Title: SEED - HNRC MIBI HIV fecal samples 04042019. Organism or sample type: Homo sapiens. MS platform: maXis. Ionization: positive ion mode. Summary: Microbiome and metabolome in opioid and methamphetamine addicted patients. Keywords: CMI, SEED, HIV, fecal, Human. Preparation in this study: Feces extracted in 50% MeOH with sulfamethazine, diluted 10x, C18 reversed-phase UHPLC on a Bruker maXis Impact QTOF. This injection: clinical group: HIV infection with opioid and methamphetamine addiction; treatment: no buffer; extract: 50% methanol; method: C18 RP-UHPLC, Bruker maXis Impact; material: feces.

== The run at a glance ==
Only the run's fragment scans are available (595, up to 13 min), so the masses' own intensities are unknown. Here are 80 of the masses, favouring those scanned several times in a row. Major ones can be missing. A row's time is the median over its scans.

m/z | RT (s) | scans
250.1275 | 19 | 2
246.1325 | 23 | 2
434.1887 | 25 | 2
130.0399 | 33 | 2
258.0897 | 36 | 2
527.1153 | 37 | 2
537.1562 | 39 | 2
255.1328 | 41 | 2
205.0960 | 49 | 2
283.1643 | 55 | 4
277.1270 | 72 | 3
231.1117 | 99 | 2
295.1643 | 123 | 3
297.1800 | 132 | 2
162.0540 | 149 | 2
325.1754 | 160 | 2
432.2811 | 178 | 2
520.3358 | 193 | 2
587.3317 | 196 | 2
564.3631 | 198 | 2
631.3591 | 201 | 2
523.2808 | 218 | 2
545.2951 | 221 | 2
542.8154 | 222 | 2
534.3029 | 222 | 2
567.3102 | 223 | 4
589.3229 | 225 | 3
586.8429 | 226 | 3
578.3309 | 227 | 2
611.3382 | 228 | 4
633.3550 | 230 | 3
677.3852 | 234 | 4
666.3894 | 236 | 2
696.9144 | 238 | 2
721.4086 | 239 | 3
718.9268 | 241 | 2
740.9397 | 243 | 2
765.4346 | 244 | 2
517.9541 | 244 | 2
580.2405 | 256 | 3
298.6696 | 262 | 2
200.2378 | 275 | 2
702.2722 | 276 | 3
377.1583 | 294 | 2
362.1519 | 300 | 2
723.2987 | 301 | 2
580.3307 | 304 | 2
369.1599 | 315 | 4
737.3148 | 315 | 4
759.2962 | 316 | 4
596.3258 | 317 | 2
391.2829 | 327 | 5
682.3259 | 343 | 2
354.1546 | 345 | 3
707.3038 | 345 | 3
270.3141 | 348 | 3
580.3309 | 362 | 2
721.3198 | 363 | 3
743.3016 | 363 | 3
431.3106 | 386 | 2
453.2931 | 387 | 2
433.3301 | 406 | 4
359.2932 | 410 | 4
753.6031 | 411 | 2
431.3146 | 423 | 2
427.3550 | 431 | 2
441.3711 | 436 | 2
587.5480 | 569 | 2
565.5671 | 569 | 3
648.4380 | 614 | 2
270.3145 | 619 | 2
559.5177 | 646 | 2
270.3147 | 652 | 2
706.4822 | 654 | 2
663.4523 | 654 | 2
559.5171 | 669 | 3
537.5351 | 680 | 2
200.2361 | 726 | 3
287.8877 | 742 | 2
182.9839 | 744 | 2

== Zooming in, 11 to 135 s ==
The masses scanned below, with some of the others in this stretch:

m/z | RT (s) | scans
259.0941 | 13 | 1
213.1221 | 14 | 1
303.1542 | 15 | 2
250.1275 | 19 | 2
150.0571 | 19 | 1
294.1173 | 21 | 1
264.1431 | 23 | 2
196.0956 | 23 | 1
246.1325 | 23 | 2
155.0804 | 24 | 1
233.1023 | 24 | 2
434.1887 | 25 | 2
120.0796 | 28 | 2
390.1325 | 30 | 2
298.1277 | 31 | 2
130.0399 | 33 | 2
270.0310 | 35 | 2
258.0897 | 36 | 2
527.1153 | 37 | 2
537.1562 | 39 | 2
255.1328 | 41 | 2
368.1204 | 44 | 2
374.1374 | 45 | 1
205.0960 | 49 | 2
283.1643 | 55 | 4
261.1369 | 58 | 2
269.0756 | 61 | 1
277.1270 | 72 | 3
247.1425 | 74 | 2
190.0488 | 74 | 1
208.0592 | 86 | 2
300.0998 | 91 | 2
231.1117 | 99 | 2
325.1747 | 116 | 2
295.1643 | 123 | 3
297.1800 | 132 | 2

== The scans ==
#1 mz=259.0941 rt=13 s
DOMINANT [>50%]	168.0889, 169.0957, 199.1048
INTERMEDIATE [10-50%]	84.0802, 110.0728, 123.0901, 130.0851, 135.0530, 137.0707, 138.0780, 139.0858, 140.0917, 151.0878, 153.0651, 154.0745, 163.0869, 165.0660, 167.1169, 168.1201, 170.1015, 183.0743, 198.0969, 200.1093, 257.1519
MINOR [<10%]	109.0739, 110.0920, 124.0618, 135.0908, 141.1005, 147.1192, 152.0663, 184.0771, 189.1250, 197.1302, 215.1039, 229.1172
By mass alone: 167.1169 C9H15N2O+, 139.0858 C7H11N2O+, 123.0901 C7H11N2+, 84.0802 C5H10N+. Often a marker: 84.0802 (lysine or pipecolate immonium); isomers are possible. Formula: undetermined. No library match.

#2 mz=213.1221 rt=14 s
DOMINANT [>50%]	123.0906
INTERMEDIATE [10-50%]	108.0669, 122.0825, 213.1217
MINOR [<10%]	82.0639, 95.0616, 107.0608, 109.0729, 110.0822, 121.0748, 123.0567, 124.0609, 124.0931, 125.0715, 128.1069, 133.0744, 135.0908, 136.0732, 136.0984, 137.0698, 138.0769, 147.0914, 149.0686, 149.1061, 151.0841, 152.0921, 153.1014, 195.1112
Likely formula C10H16N2O3 ([M+H]+, ion C10H17N2O3+).
Peaks:
- m/z 213.1217 C10H17N2O3+ (precursor)
- m/z 153.1014 C8H13N2O+ (loss of C2H4O2)
- m/z 147.0914 C9H11N2+
- m/z 123.0906 C7H11N2+ (loss of C3H6O3)
- m/z 122.0825 C7H10N2+•
- m/z 121.0748 C7H9N2+ (loss of C3H8O3)
- m/z 108.0669 C6H8N2+•

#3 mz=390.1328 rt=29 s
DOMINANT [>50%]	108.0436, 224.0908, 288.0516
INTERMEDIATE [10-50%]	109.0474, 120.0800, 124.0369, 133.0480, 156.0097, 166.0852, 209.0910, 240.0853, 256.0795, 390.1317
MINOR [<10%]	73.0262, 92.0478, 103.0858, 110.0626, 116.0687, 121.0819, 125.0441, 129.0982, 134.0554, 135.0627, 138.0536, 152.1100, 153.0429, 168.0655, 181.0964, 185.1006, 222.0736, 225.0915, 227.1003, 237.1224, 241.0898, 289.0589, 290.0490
By mass alone: 120.0800 C8H10N+, 116.0687 C5H10NO2+, 103.0858 C4H11N2O+. Often a marker: 120.0800 (phenylalanine immonium); isomers are possible. Ranked ion formulas (unconfirmed): C16H20N7O3S+, score 0.10. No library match.

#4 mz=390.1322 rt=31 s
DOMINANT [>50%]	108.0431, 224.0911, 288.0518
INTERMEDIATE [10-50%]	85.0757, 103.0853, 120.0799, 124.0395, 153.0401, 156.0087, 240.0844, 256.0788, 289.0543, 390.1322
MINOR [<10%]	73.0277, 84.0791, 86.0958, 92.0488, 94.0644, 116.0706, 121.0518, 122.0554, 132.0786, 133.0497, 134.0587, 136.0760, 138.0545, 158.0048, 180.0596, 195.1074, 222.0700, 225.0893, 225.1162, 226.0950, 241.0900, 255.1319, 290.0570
By mass alone: 120.0799 C8H10N+, 116.0706 C5H10NO2+, 103.0853 C4H11N2O+, 92.0488 C6H6N+, 86.0958 C5H12N+, 85.0757 C4H9N2+, 84.0791 C5H10N+. Formula: undetermined. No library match.

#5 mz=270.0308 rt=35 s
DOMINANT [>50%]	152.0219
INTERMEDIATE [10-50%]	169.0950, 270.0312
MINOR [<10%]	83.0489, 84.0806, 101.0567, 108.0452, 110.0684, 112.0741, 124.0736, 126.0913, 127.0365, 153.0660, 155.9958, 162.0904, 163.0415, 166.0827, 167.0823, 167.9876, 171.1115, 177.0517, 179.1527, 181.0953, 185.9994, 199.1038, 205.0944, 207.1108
[M+Na]+ of C8H10FN3O3S, probably Emtricitabine, Nc1nc(=O)n(C2CSC(CO)O2)cc1F.
Possible structures for C8H10FN3O3S [M+Na]+ (probability):
- Emtricitabine, Nc1nc(=O)n(C2CSC(CO)O2)cc1F (82%)
- none of these (18%)
Peaks:
- m/z 270.0312 C8H10FN3NaO3S+ (precursor)
- m/z 152.0219 C4H4FN3NaO+
- m/z 124.0736 C7H10NO+
- m/z 84.0806 C5H10N+
- m/z 83.0489 C5H7O+

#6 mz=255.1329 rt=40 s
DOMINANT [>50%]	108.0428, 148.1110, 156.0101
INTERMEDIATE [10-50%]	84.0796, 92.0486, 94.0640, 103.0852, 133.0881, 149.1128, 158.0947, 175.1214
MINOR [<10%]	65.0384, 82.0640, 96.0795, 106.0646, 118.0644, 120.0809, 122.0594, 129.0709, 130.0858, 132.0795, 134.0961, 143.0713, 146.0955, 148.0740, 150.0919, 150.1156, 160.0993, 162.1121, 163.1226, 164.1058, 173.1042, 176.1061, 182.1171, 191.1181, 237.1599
Tentatively pyrraline, NC(CCCCn1c(C=O)ccc1CO)C(=O)O or a related isomer (C12H18N2O4, [M+H]+).
Possible structures for C12H18N2O4 [M+H]+ (probability):
- pyrraline, NC(CCCCn1c(C=O)ccc1CO)C(=O)O (45%)
- none of these (55%)
Peaks:
- m/z 182.1171 C10H16NO2+ (loss of C2H3NO2)
- m/z 176.1061 C11H14NO+ (loss of CH5NO3)
- m/z 175.1214 C11H15N2+ (loss of CH4O4)
- m/z 164.1058 C10H14NO+ (loss of C2H5NO3)
- m/z 163.1226 C10H15N2+ (loss of C2H4O4)
- m/z 158.0947 C11H12N+
- m/z 148.1110 C10H14N+
- m/z 148.0740 C9H10NO+
- m/z 146.0955 C10H12N+
- m/z 134.0961 C9H12N+
- m/z 133.0881 C9H11N+•
- m/z 132.0795 C9H10N+
- m/z 130.0858 C6H12NO2+
- m/z 122.0594 C7H8NO+
- m/z 108.0428 C6H6NO+
- m/z 106.0646 C7H8N+
- m/z 103.0852 C4H11N2O+
- m/z 96.0795 C6H10N+
- m/z 94.0640 C6H8N+
- m/z 92.0486 C6H6N+
- m/z 84.0796 C5H10N+
- m/z 82.0640 C5H8N+

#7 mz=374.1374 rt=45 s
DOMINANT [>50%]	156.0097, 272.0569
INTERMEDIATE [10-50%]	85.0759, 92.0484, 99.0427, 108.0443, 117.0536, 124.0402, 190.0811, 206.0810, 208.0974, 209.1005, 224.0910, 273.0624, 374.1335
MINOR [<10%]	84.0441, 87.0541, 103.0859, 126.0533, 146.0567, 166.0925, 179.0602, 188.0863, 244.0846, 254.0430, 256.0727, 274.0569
By mass alone: 117.0536 C5H9O3+, 108.0443 C6H6NO+, 103.0859 C4H11N2O+, 92.0484 C6H6N+, 87.0541 C3H7N2O+, 85.0759 C4H9N2+, 84.0441 C4H6NO+. Formula: undetermined. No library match.

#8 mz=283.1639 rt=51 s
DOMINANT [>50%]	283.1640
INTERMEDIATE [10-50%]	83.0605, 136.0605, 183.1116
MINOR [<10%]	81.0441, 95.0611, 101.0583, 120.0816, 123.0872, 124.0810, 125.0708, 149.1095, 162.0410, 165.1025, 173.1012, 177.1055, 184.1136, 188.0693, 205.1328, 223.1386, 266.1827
Best ion formula, uncertain: C14H23N2O4+.
Peaks:
- m/z 283.1640 C14H23N2O4+ (precursor)
- m/z 205.1328 C12H17N2O+ (loss of C2H6O3)
- m/z 188.0693 C11H10NO2+
- m/z 183.1116 C9H15N2O2+
- m/z 125.0708 C6H9N2O+
- m/z 101.0583 C5H9O2+
- m/z 83.0605 C4H7N2+
- m/z 81.0441 C4H5N2+

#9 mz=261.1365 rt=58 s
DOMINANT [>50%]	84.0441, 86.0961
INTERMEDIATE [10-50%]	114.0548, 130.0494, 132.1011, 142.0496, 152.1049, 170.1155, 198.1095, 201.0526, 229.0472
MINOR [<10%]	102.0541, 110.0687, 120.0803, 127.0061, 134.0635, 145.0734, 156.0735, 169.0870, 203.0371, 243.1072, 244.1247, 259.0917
By mass alone: 132.1011 C6H14NO2+, 120.0803 C8H10N+, 114.0548 C5H8NO2+, 102.0541 C4H8NO2+, 86.0961 C5H12N+, 84.0441 C4H6NO+. Often a marker: 86.0961 (leucine or isoleucine immonium), 84.0441 (glutamate or glutamine fragment); isomers are possible. Formula: undetermined. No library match.

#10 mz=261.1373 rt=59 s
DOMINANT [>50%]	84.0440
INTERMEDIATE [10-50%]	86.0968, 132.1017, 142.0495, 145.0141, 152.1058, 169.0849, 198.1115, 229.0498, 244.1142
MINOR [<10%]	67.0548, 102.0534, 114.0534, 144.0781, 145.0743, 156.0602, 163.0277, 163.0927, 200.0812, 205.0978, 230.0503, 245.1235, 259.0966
By mass alone: 132.1017 C6H14NO2+, 114.0534 C5H8NO2+, 102.0534 C4H8NO2+, 84.0440 C4H6NO+. Often a marker: 84.0440 (glutamate or glutamine fragment); isomers are possible. Formula: undetermined. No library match.

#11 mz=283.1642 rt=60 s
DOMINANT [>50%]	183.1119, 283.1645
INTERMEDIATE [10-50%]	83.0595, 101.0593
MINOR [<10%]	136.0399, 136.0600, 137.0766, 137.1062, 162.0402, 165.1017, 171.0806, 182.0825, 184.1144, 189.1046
Best ion formula, uncertain: C14H23N2O4+.
Possible structures for C14H23N2O4 [M]+ (probability):
- Cc1n(CCCCC(=O)O)cc[n+]1CCCCC(=O)O (in silico) (16%)
- none of these (84%)
Peaks:
- m/z 283.1645 C14H23N2O4+ (precursor)
- m/z 183.1119 C9H15N2O2+
- m/z 165.1017 C9H13N2O+
- m/z 137.1062 C8H13N2+
- m/z 136.0600 C4H10NO4+
- m/z 101.0593 C5H9O2+
- m/z 83.0595 C4H7N2+

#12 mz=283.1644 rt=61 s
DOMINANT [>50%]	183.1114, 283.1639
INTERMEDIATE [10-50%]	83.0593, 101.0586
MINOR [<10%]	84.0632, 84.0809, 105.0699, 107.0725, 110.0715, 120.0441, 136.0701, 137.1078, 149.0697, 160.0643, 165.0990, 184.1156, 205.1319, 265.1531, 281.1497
Ranked ion formulas (unconfirmed): C14H23N2O4+, score 0.85. The first would be C14H22N2O4 as [M+H]+. Assuming C14H23N2O4+: fragment formulas: 265.1531 C14H21N2O3+, 183.1114 C9H15N2O2+, 101.0586 C5H9O2+, 83.0593 C4H7N2+. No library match.

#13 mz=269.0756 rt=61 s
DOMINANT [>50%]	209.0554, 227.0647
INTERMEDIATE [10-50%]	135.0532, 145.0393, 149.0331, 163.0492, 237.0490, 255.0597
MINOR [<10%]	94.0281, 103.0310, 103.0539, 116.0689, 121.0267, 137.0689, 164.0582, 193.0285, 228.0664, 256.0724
Best ion formula, uncertain: C11H13N2O6+.
Peaks:
- m/z 255.0597 C10H11N2O6+ (loss of CH2)
- m/z 237.0490 C10H9N2O5+ (loss of CH4O)
- m/z 227.0647 C9H11N2O5+ (loss of C2H2O)
- m/z 163.0492 C8H7N2O2+
- m/z 149.0331 C7H5N2O2+
- m/z 145.0393 C8H5N2O+
- m/z 137.0689 C7H9N2O+
- m/z 135.0532 C7H7N2O+
- m/z 121.0267 C7H5O2+
- m/z 116.0689 C5H10NO2+
- m/z 103.0539 C8H7+
- m/z 94.0281 C5H4NO+

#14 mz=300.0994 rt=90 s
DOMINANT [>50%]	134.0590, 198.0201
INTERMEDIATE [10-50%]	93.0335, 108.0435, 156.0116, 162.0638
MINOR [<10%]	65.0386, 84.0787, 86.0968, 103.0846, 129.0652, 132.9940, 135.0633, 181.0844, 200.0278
Likely formula C12H17N3O4S ([M+H]+, ion C12H18N3O4S+). Likely class: Benzene and substituted derivatives.
Peaks:
- m/z 198.0201 C8H8NO3S+
- m/z 181.0844 C10H13O3+
- m/z 162.0638 C8H8N3O+
- m/z 134.0590 C8H8NO+
- m/z 132.9940 C4H5O3S+
- m/z 129.0652 C5H9N2O2+
- m/z 108.0435 C6H6NO+
- m/z 93.0335 C6H5O+
- m/z 65.0386 C5H5+

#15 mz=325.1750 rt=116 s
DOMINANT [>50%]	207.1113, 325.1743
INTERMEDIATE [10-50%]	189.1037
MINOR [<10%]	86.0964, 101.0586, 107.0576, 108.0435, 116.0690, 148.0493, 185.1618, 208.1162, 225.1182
Best ion formula, uncertain: C16H25N2O5+. A better scan would help confirm this.
Peaks:
- m/z 325.1743 C16H25N2O5+ (precursor)
- m/z 207.1113 C11H15N2O2+
- m/z 116.0690 C5H10NO2+
- m/z 108.0435 C6H6NO+
- m/z 101.0586 C5H9O2+
- m/z 86.0964 C5H12N+

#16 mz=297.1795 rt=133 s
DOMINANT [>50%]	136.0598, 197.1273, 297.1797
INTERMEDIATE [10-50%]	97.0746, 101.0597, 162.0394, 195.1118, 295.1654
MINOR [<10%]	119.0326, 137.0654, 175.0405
Ion formula C15H25N2O4+; adduct and structure open. A better scan would help confirm this.
Peaks:
- m/z 297.1797 C15H25N2O4+ (precursor)
- m/z 197.1273 C10H17N2O2+
- m/z 195.1118 C10H15N2O2+
- m/z 136.0598 C4H10NO4+
- m/z 119.0326 C4H7O4+
- m/z 101.0597 C5H9O2+
- m/z 97.0746 C5H9N2+

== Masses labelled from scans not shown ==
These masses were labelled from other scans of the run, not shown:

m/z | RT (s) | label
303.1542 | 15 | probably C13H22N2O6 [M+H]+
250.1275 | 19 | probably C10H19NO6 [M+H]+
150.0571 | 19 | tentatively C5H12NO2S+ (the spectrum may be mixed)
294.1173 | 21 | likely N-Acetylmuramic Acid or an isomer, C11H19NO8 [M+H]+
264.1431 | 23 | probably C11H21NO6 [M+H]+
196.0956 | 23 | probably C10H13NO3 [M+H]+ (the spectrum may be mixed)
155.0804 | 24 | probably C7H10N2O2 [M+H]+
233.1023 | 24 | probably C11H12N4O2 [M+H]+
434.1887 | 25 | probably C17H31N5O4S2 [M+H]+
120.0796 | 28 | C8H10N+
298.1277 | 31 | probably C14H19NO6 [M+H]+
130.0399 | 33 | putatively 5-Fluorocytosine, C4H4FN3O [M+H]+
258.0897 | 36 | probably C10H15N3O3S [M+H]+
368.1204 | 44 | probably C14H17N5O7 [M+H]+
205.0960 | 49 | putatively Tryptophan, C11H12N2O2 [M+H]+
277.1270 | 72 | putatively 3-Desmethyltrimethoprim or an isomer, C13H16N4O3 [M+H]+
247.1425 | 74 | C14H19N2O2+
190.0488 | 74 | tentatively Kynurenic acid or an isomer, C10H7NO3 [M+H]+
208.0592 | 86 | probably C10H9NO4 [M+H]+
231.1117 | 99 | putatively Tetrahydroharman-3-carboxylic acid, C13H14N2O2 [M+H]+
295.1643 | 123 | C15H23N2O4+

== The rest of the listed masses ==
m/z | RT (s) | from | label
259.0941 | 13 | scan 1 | unknown
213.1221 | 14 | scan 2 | probably C10H16N2O3 [M+H]+
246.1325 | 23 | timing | probably [M+H-H2O]+ of the molecule that gives 264.1431 (C11H21NO6)
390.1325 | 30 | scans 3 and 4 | unknown
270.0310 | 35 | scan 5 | likely Emtricitabine, C8H10FN3O3S [M+Na]+
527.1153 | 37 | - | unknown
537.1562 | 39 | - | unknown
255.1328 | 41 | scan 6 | tentatively pyrraline or an isomer, C12H18N2O4 [M+H]+
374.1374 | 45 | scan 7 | unknown
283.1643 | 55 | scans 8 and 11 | tentatively C14H23N2O4+
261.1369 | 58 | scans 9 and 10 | unknown
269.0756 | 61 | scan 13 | tentatively C11H13N2O6+
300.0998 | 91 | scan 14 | probably C12H17N3O4S [M+H]+
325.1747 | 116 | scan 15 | tentatively C16H25N2O5+
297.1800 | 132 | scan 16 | probably C15H25N2O4+

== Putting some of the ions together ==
- At 23 s, 2 masses probably come from one molecule, C11H21NO6: 264.1431 [M+H]+ and 246.1325 [M+H-H2O]+.